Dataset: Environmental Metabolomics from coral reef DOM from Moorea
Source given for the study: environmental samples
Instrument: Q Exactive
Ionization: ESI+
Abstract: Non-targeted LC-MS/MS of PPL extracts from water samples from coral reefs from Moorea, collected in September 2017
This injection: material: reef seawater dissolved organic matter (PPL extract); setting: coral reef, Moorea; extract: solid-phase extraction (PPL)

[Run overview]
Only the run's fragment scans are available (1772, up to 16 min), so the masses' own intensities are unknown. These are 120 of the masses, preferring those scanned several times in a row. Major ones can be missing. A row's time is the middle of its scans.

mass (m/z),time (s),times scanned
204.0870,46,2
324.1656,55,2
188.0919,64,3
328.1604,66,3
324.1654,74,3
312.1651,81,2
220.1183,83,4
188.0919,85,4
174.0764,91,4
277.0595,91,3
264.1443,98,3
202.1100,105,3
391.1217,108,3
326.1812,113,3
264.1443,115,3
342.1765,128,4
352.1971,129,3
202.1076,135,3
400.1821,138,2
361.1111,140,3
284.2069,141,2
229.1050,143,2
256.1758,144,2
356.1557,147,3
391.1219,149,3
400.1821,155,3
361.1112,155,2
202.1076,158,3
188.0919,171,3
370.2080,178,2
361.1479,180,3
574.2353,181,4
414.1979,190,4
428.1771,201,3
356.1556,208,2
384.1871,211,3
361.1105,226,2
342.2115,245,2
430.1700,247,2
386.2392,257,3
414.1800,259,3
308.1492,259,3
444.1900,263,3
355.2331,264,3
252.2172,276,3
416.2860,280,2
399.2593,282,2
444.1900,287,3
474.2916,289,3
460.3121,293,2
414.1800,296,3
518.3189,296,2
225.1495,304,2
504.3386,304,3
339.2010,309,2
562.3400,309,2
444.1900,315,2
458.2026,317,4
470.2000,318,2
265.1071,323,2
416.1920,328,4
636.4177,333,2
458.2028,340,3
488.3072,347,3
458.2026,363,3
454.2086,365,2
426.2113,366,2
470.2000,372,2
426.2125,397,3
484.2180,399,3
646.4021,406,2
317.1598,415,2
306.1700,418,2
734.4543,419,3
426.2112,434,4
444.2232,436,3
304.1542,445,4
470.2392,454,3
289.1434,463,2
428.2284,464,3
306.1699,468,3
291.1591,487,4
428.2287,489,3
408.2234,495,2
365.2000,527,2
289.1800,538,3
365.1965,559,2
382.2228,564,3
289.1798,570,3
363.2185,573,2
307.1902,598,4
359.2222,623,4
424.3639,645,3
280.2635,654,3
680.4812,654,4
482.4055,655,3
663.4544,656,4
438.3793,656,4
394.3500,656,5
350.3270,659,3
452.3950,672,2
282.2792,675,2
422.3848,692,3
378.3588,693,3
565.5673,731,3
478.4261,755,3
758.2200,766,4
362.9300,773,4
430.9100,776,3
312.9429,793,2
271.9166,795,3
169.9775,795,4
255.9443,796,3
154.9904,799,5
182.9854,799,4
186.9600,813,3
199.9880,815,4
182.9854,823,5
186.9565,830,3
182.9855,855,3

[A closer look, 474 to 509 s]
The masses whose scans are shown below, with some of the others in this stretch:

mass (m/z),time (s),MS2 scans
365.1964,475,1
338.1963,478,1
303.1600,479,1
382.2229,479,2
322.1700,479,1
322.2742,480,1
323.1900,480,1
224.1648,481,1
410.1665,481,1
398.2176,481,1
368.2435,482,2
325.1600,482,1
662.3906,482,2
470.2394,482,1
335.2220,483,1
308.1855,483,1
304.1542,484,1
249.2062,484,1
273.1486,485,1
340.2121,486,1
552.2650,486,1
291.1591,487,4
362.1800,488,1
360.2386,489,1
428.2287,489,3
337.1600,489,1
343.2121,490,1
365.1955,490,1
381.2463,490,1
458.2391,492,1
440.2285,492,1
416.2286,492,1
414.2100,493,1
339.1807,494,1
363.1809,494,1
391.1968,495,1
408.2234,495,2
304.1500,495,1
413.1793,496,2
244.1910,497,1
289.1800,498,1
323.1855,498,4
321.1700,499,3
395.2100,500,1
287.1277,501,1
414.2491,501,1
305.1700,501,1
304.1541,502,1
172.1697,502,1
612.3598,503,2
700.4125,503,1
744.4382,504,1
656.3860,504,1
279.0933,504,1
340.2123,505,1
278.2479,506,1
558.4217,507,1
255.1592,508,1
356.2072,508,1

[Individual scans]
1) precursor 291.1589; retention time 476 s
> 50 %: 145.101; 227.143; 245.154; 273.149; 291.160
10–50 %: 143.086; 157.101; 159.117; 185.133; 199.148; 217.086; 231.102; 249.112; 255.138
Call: Ion formula C17H23O4+; adduct and structure open. Confidence 1.00.
Peaks:
- 143.086 C11H11+
- 145.101 C11H13+
- 157.101 C12H13+
- 159.117 C12H15+
- 185.133 C14H17+
- 199.148 C15H19+ loss of C2H4O4
- 217.086 C13H13O3+ loss of C4H10O
- 227.143 C16H19O+ loss of CH2O2 + H2O
- 231.102 C14H15O3+ loss of C3H8O
- 245.154 C16H21O2+ loss of CH2O2
- 249.112 C14H17O4+ loss of C3H6
- 255.138 C17H19O2+ loss of 2 H2O
- 273.149 C17H21O3+ loss of H2O
- 291.160 C17H23O4+ precursor

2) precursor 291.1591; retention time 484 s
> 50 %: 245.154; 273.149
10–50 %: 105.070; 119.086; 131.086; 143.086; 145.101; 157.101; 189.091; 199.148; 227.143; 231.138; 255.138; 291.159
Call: Ion formula C17H23O4+; adduct and structure open. Confidence 1.00.
Peaks:
- 105.070 C8H9+
- 119.086 C9H11+
- 131.086 C10H11+
- 143.086 C11H11+
- 145.101 C11H13+
- 157.101 C12H13+
- 189.091 C12H13O2+
- 199.148 C15H19+ loss of C2H4O4
- 227.143 C16H19O+ loss of CH2O2 + H2O
- 231.138 C15H19O2+ loss of C2H4O2
- 245.154 C16H21O2+ loss of CH2O2
- 255.138 C17H19O2+ loss of 2 H2O
- 273.149 C17H21O3+ loss of H2O
- 291.159 C17H23O4+ precursor

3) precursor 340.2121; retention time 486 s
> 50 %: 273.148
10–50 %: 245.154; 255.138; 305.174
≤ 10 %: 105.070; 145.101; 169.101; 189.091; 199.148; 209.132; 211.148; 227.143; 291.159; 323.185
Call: Ion formula C18H30NO5+; adduct and structure open. Confidence 1.00.
Peaks:
- 209.132 C16H17+
- 227.143 C16H19O+
- 245.154 C16H21O2+
- 255.138 C17H19O2+
- 273.148 C17H21O3+
- 291.159 C17H23O4+
- 305.174 C18H25O4+ loss of H2O + NH3

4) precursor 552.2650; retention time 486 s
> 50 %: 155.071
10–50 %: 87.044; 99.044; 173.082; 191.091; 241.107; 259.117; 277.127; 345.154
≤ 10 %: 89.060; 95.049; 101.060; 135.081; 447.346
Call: [M+NH4]+ of C24H38O13, probably CC(O)CC(=O)OC(C)CC(=O)OC(C)CC(=O)OC(C)CC(=O)OC(C)CC(=O)OC(C)CC(=O)O. Confidence 0.72. Class: Carboxylic acids and derivatives.
Candidates for C24H38O13 [M+NH4]+, with the chance of each:
- CC(O)CC(=O)OC(C)CC(=O)OC(C)CC(=O)OC(C)CC(=O)OC(C)CC(=O)OC(C)CC(=O)O, p=72%
- other, p=28%
Peaks:
- 87.044 C4H7O2+
- 89.060 C4H9O2+
- 95.049 C6H7O+
- 99.044 C5H7O2+
- 101.060 C5H9O2+
- 135.081 C9H11O+
- 155.071 C8H11O3+
- 173.082 C8H13O4+
- 191.091 C8H15O5+
- 241.107 C12H17O5+
- 259.117 C12H19O6+
- 277.127 C12H21O7+
- 345.154 C16H25O8+

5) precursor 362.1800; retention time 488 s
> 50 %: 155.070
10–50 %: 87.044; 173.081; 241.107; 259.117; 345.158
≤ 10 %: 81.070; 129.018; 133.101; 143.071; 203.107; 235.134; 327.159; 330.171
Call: Tentatively CC1CC(=O)OC(C)CC(=O)OC(C)CC(=O)OC(C)CC(=O)O1 (C16H24O8, [M+NH4]+). Confidence 0.51.
Candidates for C16H24O8 [M+NH4]+, with the chance of each:
- CC1CC(=O)OC(C)CC(=O)OC(C)CC(=O)OC(C)CC(=O)O1, p=51%
- other, p=49%
Peaks:
- 81.070 C6H9+
- 87.044 C4H7O2+
- 129.018 C5H5O4+
- 133.101 C10H13+
- 143.071 C7H11O3+
- 155.070 C8H11O3+
- 173.081 C8H13O4+
- 203.107 C13H15O2+
- 235.134 C14H19O3+
- 241.107 C12H17O5+

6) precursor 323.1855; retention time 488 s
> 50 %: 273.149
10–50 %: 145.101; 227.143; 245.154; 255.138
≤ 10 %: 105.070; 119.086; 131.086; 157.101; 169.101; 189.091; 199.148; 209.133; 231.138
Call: Ion formula C18H27O5+; adduct and structure open. Confidence 1.00.
Peaks:
- 105.070 C8H9+
- 119.086 C9H11+
- 131.086 C10H11+
- 145.101 C11H13+
- 157.101 C12H13+
- 169.101 C13H13+
- 189.091 C12H13O2+
- 199.148 C15H19+
- 209.133 C16H17+
- 227.143 C16H19O+
- 231.138 C15H19O2+ loss of C3H8O3
- 245.154 C16H21O2+ loss of C2H6O3
- 255.138 C17H19O2+
- 273.149 C17H21O3+

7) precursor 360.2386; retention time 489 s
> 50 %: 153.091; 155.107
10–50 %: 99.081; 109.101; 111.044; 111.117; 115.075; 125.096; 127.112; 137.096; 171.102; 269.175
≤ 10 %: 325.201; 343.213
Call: Ion formula C18H34NO6+; adduct and structure open. Confidence 1.00.
Peaks:
- 99.081 C6H11O+
- 109.101 C8H13+
- 111.044 C6H7O2+
- 111.117 C8H15+
- 115.075 C6H11O2+
- 125.096 C8H13O+
- 127.112 C8H15O+
- 137.096 C9H13O+
- 153.091 C9H13O2+
- 155.107 C9H15O2+
- 171.102 C9H15O3+
- 269.175 C15H25O4+ loss of C3H9NO2
- 325.201 C18H29O5+ loss of H2O + NH3
- 343.213 C18H31O6+ loss of NH3

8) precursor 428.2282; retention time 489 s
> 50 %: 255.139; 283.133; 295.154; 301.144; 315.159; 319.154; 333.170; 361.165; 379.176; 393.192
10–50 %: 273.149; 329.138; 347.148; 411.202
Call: C21H34NO8+; most likely C21H30O8 as [M+NH4]+. No structure assigned. Confidence 0.96.
Peaks:
- 283.133 C18H19O3+
- 295.154 C16H23O5+
- 301.144 C18H21O4+
- 315.159 C19H23O4+
- 319.154 C18H23O5+
- 329.138 C19H21O5+
- 333.170 C19H25O5+
- 347.148 C19H23O6+
- 361.165 C20H25O6+
- 379.176 C20H27O7+
- 393.192 C21H29O7+ loss of H2O + NH3
- 411.202 C21H31O8+ loss of NH3

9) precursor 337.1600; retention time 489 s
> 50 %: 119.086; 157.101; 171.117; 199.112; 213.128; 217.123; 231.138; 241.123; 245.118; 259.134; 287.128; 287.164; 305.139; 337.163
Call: Reads as calcium adduct ion (CaC13H31NO4S+). Confidence 0.64.

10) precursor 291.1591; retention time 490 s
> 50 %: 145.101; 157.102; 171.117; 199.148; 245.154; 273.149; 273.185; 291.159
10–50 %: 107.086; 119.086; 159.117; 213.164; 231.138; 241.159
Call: Ion formula C17H23O4+; adduct and structure open. Confidence 1.00.
Peaks:
- 107.086 C8H11+
- 119.086 C9H11+
- 145.101 C11H13+
- 157.102 C12H13+
- 159.117 C12H15+
- 171.117 C13H15+
- 199.148 C15H19+ loss of C2H4O4
- 213.164 C16H21+ loss of CH2O4
- 231.138 C15H19O2+ loss of C2H4O2
- 245.154 C16H21O2+ loss of CH2O2
- 273.149 C17H21O3+ loss of H2O
- 291.159 C17H23O4+ precursor

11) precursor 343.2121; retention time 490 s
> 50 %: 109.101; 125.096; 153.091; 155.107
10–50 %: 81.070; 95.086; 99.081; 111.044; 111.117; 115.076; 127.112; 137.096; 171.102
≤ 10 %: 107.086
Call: C18H31O6+; most likely C18H30O6 as [M+H]+. No structure assigned. Confidence 0.71.
Peaks:
- 81.070 C6H9+
- 95.086 C7H11+
- 99.081 C6H11O+
- 107.086 C8H11+
- 109.101 C8H13+
- 111.044 C6H7O2+
- 111.117 C8H15+
- 115.076 C6H11O2+
- 125.096 C8H13O+
- 127.112 C8H15O+
- 137.096 C9H13O+
- 153.091 C9H13O2+
- 155.107 C9H15O2+
- 171.102 C9H15O3+

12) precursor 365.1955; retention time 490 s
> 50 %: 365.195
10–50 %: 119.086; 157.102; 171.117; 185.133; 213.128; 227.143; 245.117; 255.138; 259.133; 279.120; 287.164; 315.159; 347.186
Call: C20H29O6+; most likely C20H28O6 as [M+H]+. No structure assigned. Confidence 0.86.
Peaks:
- 119.086 C9H11+
- 157.102 C12H13+
- 171.117 C13H15+
- 185.133 C14H17+
- 213.128 C15H17O+
- 227.143 C16H19O+
- 245.117 C15H17O3+
- 255.138 C17H19O2+
- 259.133 C16H19O3+
- 287.164 C18H23O3+ loss of C2H6O3
- 315.159 C19H23O4+
- 347.186 C20H27O5+ loss of H2O
- 365.195 C20H29O6+ precursor

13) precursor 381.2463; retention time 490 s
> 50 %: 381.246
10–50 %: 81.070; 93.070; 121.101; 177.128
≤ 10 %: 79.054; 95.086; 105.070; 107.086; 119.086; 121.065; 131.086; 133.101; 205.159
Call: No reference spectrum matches. Formula candidates: C22H37O3S+, score 0.48. By mass alone: 133.101 C10H13+, 131.086 C10H11+, 121.101 C9H13+, 121.065 C8H9O+, 119.086 C9H11+, 107.086 C8H11+, 105.070 C8H9+, 95.086 C7H11+, 93.070 C7H9+, 81.070 C6H9+, 79.054 C6H7+.

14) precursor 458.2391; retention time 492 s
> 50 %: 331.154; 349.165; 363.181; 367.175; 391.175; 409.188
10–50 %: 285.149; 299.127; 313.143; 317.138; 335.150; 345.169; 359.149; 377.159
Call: Ion formula C22H36NO9+; adduct and structure open. This ion alone may not settle the call. Confidence 0.97.
Peaks:
- 313.143 C19H21O4+
- 331.154 C19H23O5+
- 345.169 C20H25O5+
- 349.165 C19H25O6+
- 359.149 C20H23O6+
- 363.181 C20H27O6+
- 367.175 C19H27O7+ loss of C3H9NO2
- 377.159 C20H25O7+
- 391.175 C21H27O7+

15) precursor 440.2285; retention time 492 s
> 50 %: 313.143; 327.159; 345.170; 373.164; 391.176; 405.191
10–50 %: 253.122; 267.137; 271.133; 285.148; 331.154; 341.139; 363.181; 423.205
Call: C22H34NO8+; most likely C22H30O8 as [M+NH4]+. No structure assigned. Confidence 0.95.
Peaks:
- 313.143 C19H21O4+
- 327.159 C20H23O4+
- 331.154 C19H23O5+
- 341.139 C20H21O5+
- 345.170 C20H25O5+
- 363.181 C20H27O6+ loss of C2H7NO2
- 373.164 C21H25O6+
- 391.176 C21H27O7+
- 405.191 C22H29O7+ loss of H2O + NH3

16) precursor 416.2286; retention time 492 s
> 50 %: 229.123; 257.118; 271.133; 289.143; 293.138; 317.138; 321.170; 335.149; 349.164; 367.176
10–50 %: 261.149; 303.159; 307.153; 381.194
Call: C20H34NO8+; most likely C20H30O8 as [M+NH4]+. No structure assigned. Confidence 0.97.
Peaks:
- 271.133 C17H19O3+
- 289.143 C17H21O4+
- 303.159 C18H23O4+
- 307.153 C17H23O5+
- 317.138 C18H21O5+
- 321.170 C18H25O5+
- 335.149 C18H23O6+
- 349.164 C19H25O6+
- 367.176 C19H27O7+

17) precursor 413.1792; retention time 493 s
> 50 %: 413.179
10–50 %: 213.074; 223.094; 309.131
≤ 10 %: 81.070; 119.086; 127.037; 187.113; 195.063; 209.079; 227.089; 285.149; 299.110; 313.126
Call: C18H30NaO9+; most likely C18H30O9 as [M+Na]+. No structure assigned. Confidence 0.87.
Peaks:
- 127.037 C4H8NaO3+
- 195.063 C8H12NaO4+
- 209.079 C9H14NaO4+
- 213.074 C8H14NaO5+
- 223.094 C10H16NaO4+
- 227.089 C9H16NaO5+
- 299.110 C12H20NaO7+
- 309.131 C14H22NaO6+
- 313.126 C13H22NaO7+
- 413.179 C18H30NaO9+ precursor

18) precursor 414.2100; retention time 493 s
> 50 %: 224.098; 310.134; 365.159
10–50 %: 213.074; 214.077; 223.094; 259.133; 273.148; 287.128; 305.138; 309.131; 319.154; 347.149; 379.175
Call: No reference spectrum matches. Formula: undetermined.

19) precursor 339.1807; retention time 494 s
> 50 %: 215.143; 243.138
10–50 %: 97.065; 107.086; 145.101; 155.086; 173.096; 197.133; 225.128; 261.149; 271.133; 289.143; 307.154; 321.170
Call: Ion formula C18H27O6+; adduct and structure open. Confidence 1.00.
Peaks:
- 97.065 C6H9O+
- 107.086 C8H11+
- 145.101 C11H13+
- 155.086 C12H11+
- 173.096 C12H13O+
- 197.133 C15H17+
- 215.143 C15H19O+
- 225.128 C16H17O+
- 243.138 C16H19O2+
- 261.149 C16H21O3+ loss of C2H6O3
- 271.133 C17H19O3+
- 289.143 C17H21O4+
- 307.154 C17H23O5+ loss of CH4O
- 321.170 C18H25O5+ loss of H2O

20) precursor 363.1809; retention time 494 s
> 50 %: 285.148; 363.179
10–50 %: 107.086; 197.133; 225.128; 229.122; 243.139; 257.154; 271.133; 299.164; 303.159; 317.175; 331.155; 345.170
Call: Ion formula C20H27O6+; adduct and structure open. Confidence 1.00.
Peaks:
- 107.086 C8H11+
- 197.133 C15H17+
- 225.128 C16H17O+
- 229.122 C15H17O2+
- 243.139 C16H19O2+
- 257.154 C17H21O2+
- 271.133 C17H19O3+ loss of C3H8O3
- 285.148 C18H21O3+ loss of C2H6O3
- 299.164 C19H23O3+ loss of CH2O2 + H2O
- 303.159 C18H23O4+ loss of C2H4O2
- 317.175 C19H25O4+ loss of CH2O2
- 331.155 C19H23O5+ loss of CH4O
- 345.170 C20H25O5+ loss of H2O
- 363.179 C20H27O6+ precursor

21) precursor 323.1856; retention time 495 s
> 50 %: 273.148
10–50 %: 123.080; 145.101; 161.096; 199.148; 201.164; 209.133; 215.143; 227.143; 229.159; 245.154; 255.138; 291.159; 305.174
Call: Ion formula C18H27O5+; adduct and structure open. Confidence 1.00.
Peaks:
- 123.080 C8H11O+
- 145.101 C11H13+
- 161.096 C11H13O+
- 199.148 C15H19+
- 201.164 C15H21+
- 209.133 C16H17+
- 215.143 C15H19O+
- 227.143 C16H19O+
- 229.159 C16H21O+ loss of C2H6O4
- 245.154 C16H21O2+ loss of C2H6O3
- 255.138 C17H19O2+
- 273.148 C17H21O3+
- 291.159 C17H23O4+ loss of CH4O
- 305.174 C18H25O4+ loss of H2O

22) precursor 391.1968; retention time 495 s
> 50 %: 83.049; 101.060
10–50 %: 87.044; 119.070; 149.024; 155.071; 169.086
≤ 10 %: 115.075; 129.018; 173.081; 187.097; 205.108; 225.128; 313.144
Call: Comes out with scan 17, and together they fit one molecule, C18H30O9, as [M+Na]+ there and [M+H]+ here. So this ion is probably C18H31O9+.
Peaks:
- 83.049 C5H7O+
- 87.044 C4H7O2+
- 101.060 C5H9O2+
- 115.075 C6H11O2+
- 119.070 C5H11O3+
- 129.018 C5H5O4+
- 149.024 C8H5O3+
- 155.071 C8H11O3+
- 169.086 C9H13O3+
- 187.097 C9H15O4+
- 205.108 C9H17O5+

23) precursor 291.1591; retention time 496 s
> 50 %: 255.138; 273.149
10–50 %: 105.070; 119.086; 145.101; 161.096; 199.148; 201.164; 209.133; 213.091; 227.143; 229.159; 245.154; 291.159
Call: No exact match. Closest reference: 14-Hydroxy-Parthenolide, C=C1C(=O)OC2C1CCC(CO)=CCCC1(C)OC21 ([M+H]+ 265.1434), shifted by +26.0157 (+C2H2). Likely C17H22O4, observed as [M+H]+. The link is tentative.
Peaks:
- 105.070 C8H9+
- 119.086 C9H11+
- 145.101 C11H13+
- 161.096 C11H13O+
- 199.148 C15H19+ loss of C2H4O4
- 209.133 C16H17+
- 213.091 C14H13O2+
- 227.143 C16H19O+ loss of CH2O2 + H2O
- 245.154 C16H21O2+ loss of CH2O2
- 255.138 C17H19O2+ loss of 2 H2O
- 273.149 C17H21O3+ loss of H2O
- 291.159 C17H23O4+ precursor

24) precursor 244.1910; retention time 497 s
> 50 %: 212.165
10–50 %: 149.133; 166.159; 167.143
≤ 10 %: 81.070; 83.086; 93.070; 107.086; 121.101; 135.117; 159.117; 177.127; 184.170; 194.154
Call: C13H26NO3+; most likely C13H25NO3 as [M+H]+. No structure assigned. Confidence 1.00. Class: Fatty Acyls.
Peaks:
- 81.070 C6H9+
- 83.086 C6H11+
- 93.070 C7H9+
- 107.086 C8H11+
- 121.101 C9H13+
- 135.117 C10H15+
- 149.133 C11H17+
- 159.117 C12H15+
- 166.159 C11H20N+ loss of C2H6O3
- 167.143 C11H19O+ loss of C2H7NO2
- 177.127 C12H17O+
- 184.170 C11H22NO+ loss of C2H4O2
- 194.154 C12H20NO+
- 212.165 C12H22NO2+ loss of CH4O

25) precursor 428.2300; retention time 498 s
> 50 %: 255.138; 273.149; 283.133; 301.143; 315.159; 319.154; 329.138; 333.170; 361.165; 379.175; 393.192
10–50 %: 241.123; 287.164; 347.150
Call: C21H34NO8+; most likely C21H30O8 as [M+NH4]+. No structure assigned. Confidence 0.95.
Peaks:
- 283.133 C18H19O3+
- 287.164 C18H23O3+
- 301.143 C18H21O4+
- 315.159 C19H23O4+
- 319.154 C18H23O5+
- 329.138 C19H21O5+
- 333.170 C19H25O5+
- 347.150 C19H23O6+
- 361.165 C20H25O6+
- 379.175 C20H27O7+
- 393.192 C21H29O7+ loss of H2O + NH3

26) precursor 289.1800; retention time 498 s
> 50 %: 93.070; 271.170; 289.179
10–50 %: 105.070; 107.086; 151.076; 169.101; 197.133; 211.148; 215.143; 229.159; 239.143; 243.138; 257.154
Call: Ion formula C18H25O3+; adduct and structure open. Confidence 1.00.
Peaks:
- 93.070 C7H9+
- 105.070 C8H9+
- 107.086 C8H11+
- 151.076 C9H11O2+
- 169.101 C13H13+
- 197.133 C15H17+ loss of C3H8O3
- 211.148 C16H19+ loss of C2H6O3
- 215.143 C15H19O+ loss of C3H6O2
- 229.159 C16H21O+ loss of C2H4O2
- 239.143 C17H19O+
- 243.138 C16H19O2+ loss of C2H6O
- 257.154 C17H21O2+ loss of CH4O
- 271.170 C18H23O2+ loss of H2O
- 289.179 C18H25O3+ precursor

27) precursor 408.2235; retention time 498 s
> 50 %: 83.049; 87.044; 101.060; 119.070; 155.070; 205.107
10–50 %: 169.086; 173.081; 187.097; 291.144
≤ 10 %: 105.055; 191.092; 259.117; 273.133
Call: Appears at about the same time as scan 17, and together they fit one molecule, C18H30O9, as [M+Na]+ there and [M+NH4]+ here. The ion is then C18H34NO9+.
Peaks:
- 83.049 C5H7O+
- 87.044 C4H7O2+
- 101.060 C5H9O2+
- 105.055 C4H9O3+
- 119.070 C5H11O3+
- 155.070 C8H11O3+
- 169.086 C9H13O3+
- 173.081 C8H13O4+
- 187.097 C9H15O4+
- 191.092 C8H15O5+
- 205.107 C9H17O5+
- 259.117 C12H19O6+
- 273.133 C13H21O6+
- 291.144 C13H23O7+

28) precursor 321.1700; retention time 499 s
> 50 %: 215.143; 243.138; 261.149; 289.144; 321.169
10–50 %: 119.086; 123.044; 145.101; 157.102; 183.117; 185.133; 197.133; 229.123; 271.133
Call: Ion formula C18H25O5+; adduct and structure open. Confidence 0.99.
Peaks:
- 119.086 C9H11+
- 123.044 C7H7O2+
- 145.101 C11H13+
- 157.102 C12H13+
- 183.117 C14H15+
- 185.133 C14H17+
- 197.133 C15H17+
- 215.143 C15H19O+
- 229.123 C15H17O2+ loss of C3H8O3
- 243.138 C16H19O2+ loss of C2H6O3
- 261.149 C16H21O3+ loss of C2H4O2
- 271.133 C17H19O3+
- 289.144 C17H21O4+ loss of CH4O
- 321.169 C18H25O5+ precursor

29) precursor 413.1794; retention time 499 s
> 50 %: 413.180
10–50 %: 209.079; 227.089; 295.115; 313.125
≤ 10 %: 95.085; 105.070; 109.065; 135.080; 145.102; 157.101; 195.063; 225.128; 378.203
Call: C18H30NaO9+; most likely C18H30O9 as [M+Na]+. No structure assigned. Confidence 0.91. Class: Carboxylic acids and derivatives. This ion alone may not settle the call.
Peaks:
- 95.085 C7H11+
- 105.070 C8H9+
- 109.065 C7H9O+
- 135.080 C9H11O+
- 145.102 C11H13+
- 157.101 C12H13+
- 195.063 C8H12NaO4+
- 209.079 C9H14NaO4+
- 225.128 C16H17O+
- 227.089 C9H16NaO5+
- 295.115 C13H20NaO6+
- 313.125 C13H22NaO7+
- 413.180 C18H30NaO9+ precursor

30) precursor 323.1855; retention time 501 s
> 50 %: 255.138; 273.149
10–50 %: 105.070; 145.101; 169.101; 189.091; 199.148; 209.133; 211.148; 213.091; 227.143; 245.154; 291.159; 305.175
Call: Ion formula C18H27O5+; adduct and structure open. Confidence 1.00.
Peaks:
- 105.070 C8H9+
- 145.101 C11H13+
- 169.101 C13H13+
- 189.091 C12H13O2+
- 199.148 C15H19+
- 209.133 C16H17+
- 211.148 C16H19+
- 227.143 C16H19O+
- 245.154 C16H21O2+ loss of C2H6O3
- 255.138 C17H19O2+
- 273.149 C17H21O3+
- 291.159 C17H23O4+ loss of CH4O
- 305.175 C18H25O4+ loss of H2O

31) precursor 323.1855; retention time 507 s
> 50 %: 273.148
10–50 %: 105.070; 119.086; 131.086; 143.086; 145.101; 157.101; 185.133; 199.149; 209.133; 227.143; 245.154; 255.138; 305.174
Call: C18H27O5+; most likely C18H26O5 as [M+H]+. No structure assigned. Confidence 0.90.
Peaks:
- 105.070 C8H9+
- 119.086 C9H11+
- 131.086 C10H11+
- 143.086 C11H11+
- 145.101 C11H13+
- 157.101 C12H13+
- 185.133 C14H17+
- 199.149 C15H19+
- 209.133 C16H17+
- 227.143 C16H19O+
- 245.154 C16H21O2+ loss of C2H6O3
- 255.138 C17H19O2+
- 273.148 C17H21O3+
- 305.174 C18H25O4+ loss of H2O

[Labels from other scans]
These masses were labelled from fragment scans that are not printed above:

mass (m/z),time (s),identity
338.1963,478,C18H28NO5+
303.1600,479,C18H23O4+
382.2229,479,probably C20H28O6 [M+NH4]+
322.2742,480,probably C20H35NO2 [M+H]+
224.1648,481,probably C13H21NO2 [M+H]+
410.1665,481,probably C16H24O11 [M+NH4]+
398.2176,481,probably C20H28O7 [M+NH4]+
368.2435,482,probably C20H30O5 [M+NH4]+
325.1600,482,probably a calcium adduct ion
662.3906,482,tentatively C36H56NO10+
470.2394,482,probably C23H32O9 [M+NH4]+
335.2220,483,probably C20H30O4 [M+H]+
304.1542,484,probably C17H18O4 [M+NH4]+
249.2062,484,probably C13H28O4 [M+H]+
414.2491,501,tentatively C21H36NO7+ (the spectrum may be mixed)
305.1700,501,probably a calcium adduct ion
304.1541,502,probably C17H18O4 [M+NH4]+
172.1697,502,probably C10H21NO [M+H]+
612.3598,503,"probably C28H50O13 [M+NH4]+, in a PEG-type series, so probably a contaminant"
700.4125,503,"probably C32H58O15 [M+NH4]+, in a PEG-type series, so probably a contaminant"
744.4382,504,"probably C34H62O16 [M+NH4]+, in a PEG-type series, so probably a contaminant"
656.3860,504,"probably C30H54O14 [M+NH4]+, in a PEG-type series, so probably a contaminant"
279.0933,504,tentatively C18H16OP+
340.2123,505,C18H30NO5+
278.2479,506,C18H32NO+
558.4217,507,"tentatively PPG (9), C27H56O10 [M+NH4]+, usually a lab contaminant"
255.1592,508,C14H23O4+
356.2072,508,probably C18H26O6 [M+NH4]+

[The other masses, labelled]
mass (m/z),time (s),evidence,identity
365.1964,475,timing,probably [M+H]+ of the molecule that gives 382.2229 (C20H28O6)
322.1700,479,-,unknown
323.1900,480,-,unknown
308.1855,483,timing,probably [M+NH4]+ of the molecule that gives 291.1591 (C17H22O4)
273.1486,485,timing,probably [M+H-H2O]+ of the molecule that gives 291.1591 (C17H22O4)
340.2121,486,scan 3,C18H30NO5+
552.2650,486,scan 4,"likely CC(O)CC(=O)OC(C)CC(=O)OC(C)CC(=O)OC(C)CC(=O)OC(C)CC(=O)OC(C)CC(=O)O, C24H38O13 [M+NH4]+, usually a lab contaminant"
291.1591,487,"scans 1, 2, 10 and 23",probably C17H22O4 [M+H]+
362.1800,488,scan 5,"tentatively CC1CC(=O)OC(C)CC(=O)OC(C)CC(=O)OC(C)CC(=O)O1, C16H24O8 [M+NH4]+"
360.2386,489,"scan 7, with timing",probably [M+NH4]+ of the molecule that gives 343.2121 (C18H30O6)
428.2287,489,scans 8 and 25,probably C21H30O8 [M+NH4]+
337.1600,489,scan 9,probably a calcium adduct ion
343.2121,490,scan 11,probably C18H30O6 [M+H]+
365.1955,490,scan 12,probably C20H28O6 [M+H]+
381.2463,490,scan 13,unknown
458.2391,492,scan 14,probably C22H36NO9+
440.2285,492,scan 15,probably C22H30O8 [M+NH4]+
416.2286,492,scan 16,probably C20H30O8 [M+NH4]+
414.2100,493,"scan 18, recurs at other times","unknown (perhaps background, or a peak's tail)"
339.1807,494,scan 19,C18H27O6+
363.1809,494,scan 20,C20H27O6+
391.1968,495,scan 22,probably C18H30O9 [M+H]+
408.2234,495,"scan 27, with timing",probably [M+NH4]+ of the molecule that gives 391.1968 (C18H30O9)
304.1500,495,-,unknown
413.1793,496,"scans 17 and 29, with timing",probably [M+Na]+ of the molecule that gives 391.1968 (C18H30O9)
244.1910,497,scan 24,probably C13H25NO3 [M+H]+
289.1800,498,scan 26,C18H25O3+
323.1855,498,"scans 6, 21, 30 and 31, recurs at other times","probably C18H26O5 [M+H]+ (perhaps background, or a peak's tail)"
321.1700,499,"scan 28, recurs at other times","C18H25O5+ (perhaps background, or a peak's tail)"
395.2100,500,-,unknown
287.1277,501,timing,probably [M+H]+ of the molecule that gives 304.1541 (C17H18O4)

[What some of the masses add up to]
- At 479 s, 2 masses probably come from one molecule, C20H28O6: 382.2229 [M+NH4]+ and 365.1964 [M+H]+.
- At 487 s, 3 masses probably come from one molecule, C17H22O4: 291.1591 [M+H]+, 308.1855 [M+NH4]+ and 273.1486 [M+H-H2O]+.
- At 490 s, 2 masses probably come from one molecule, C18H30O6: 343.2121 [M+H]+ and 360.2386 [M+NH4]+.
- At 495 s, 3 masses probably come from one molecule, C18H30O9: 391.1968 [M+H]+, 413.1793 [M+Na]+ and 408.2234 [M+NH4]+.
- At 502 s, 2 masses probably come from one molecule, C17H18O4: 304.1541 [M+NH4]+ and 287.1277 [M+H]+.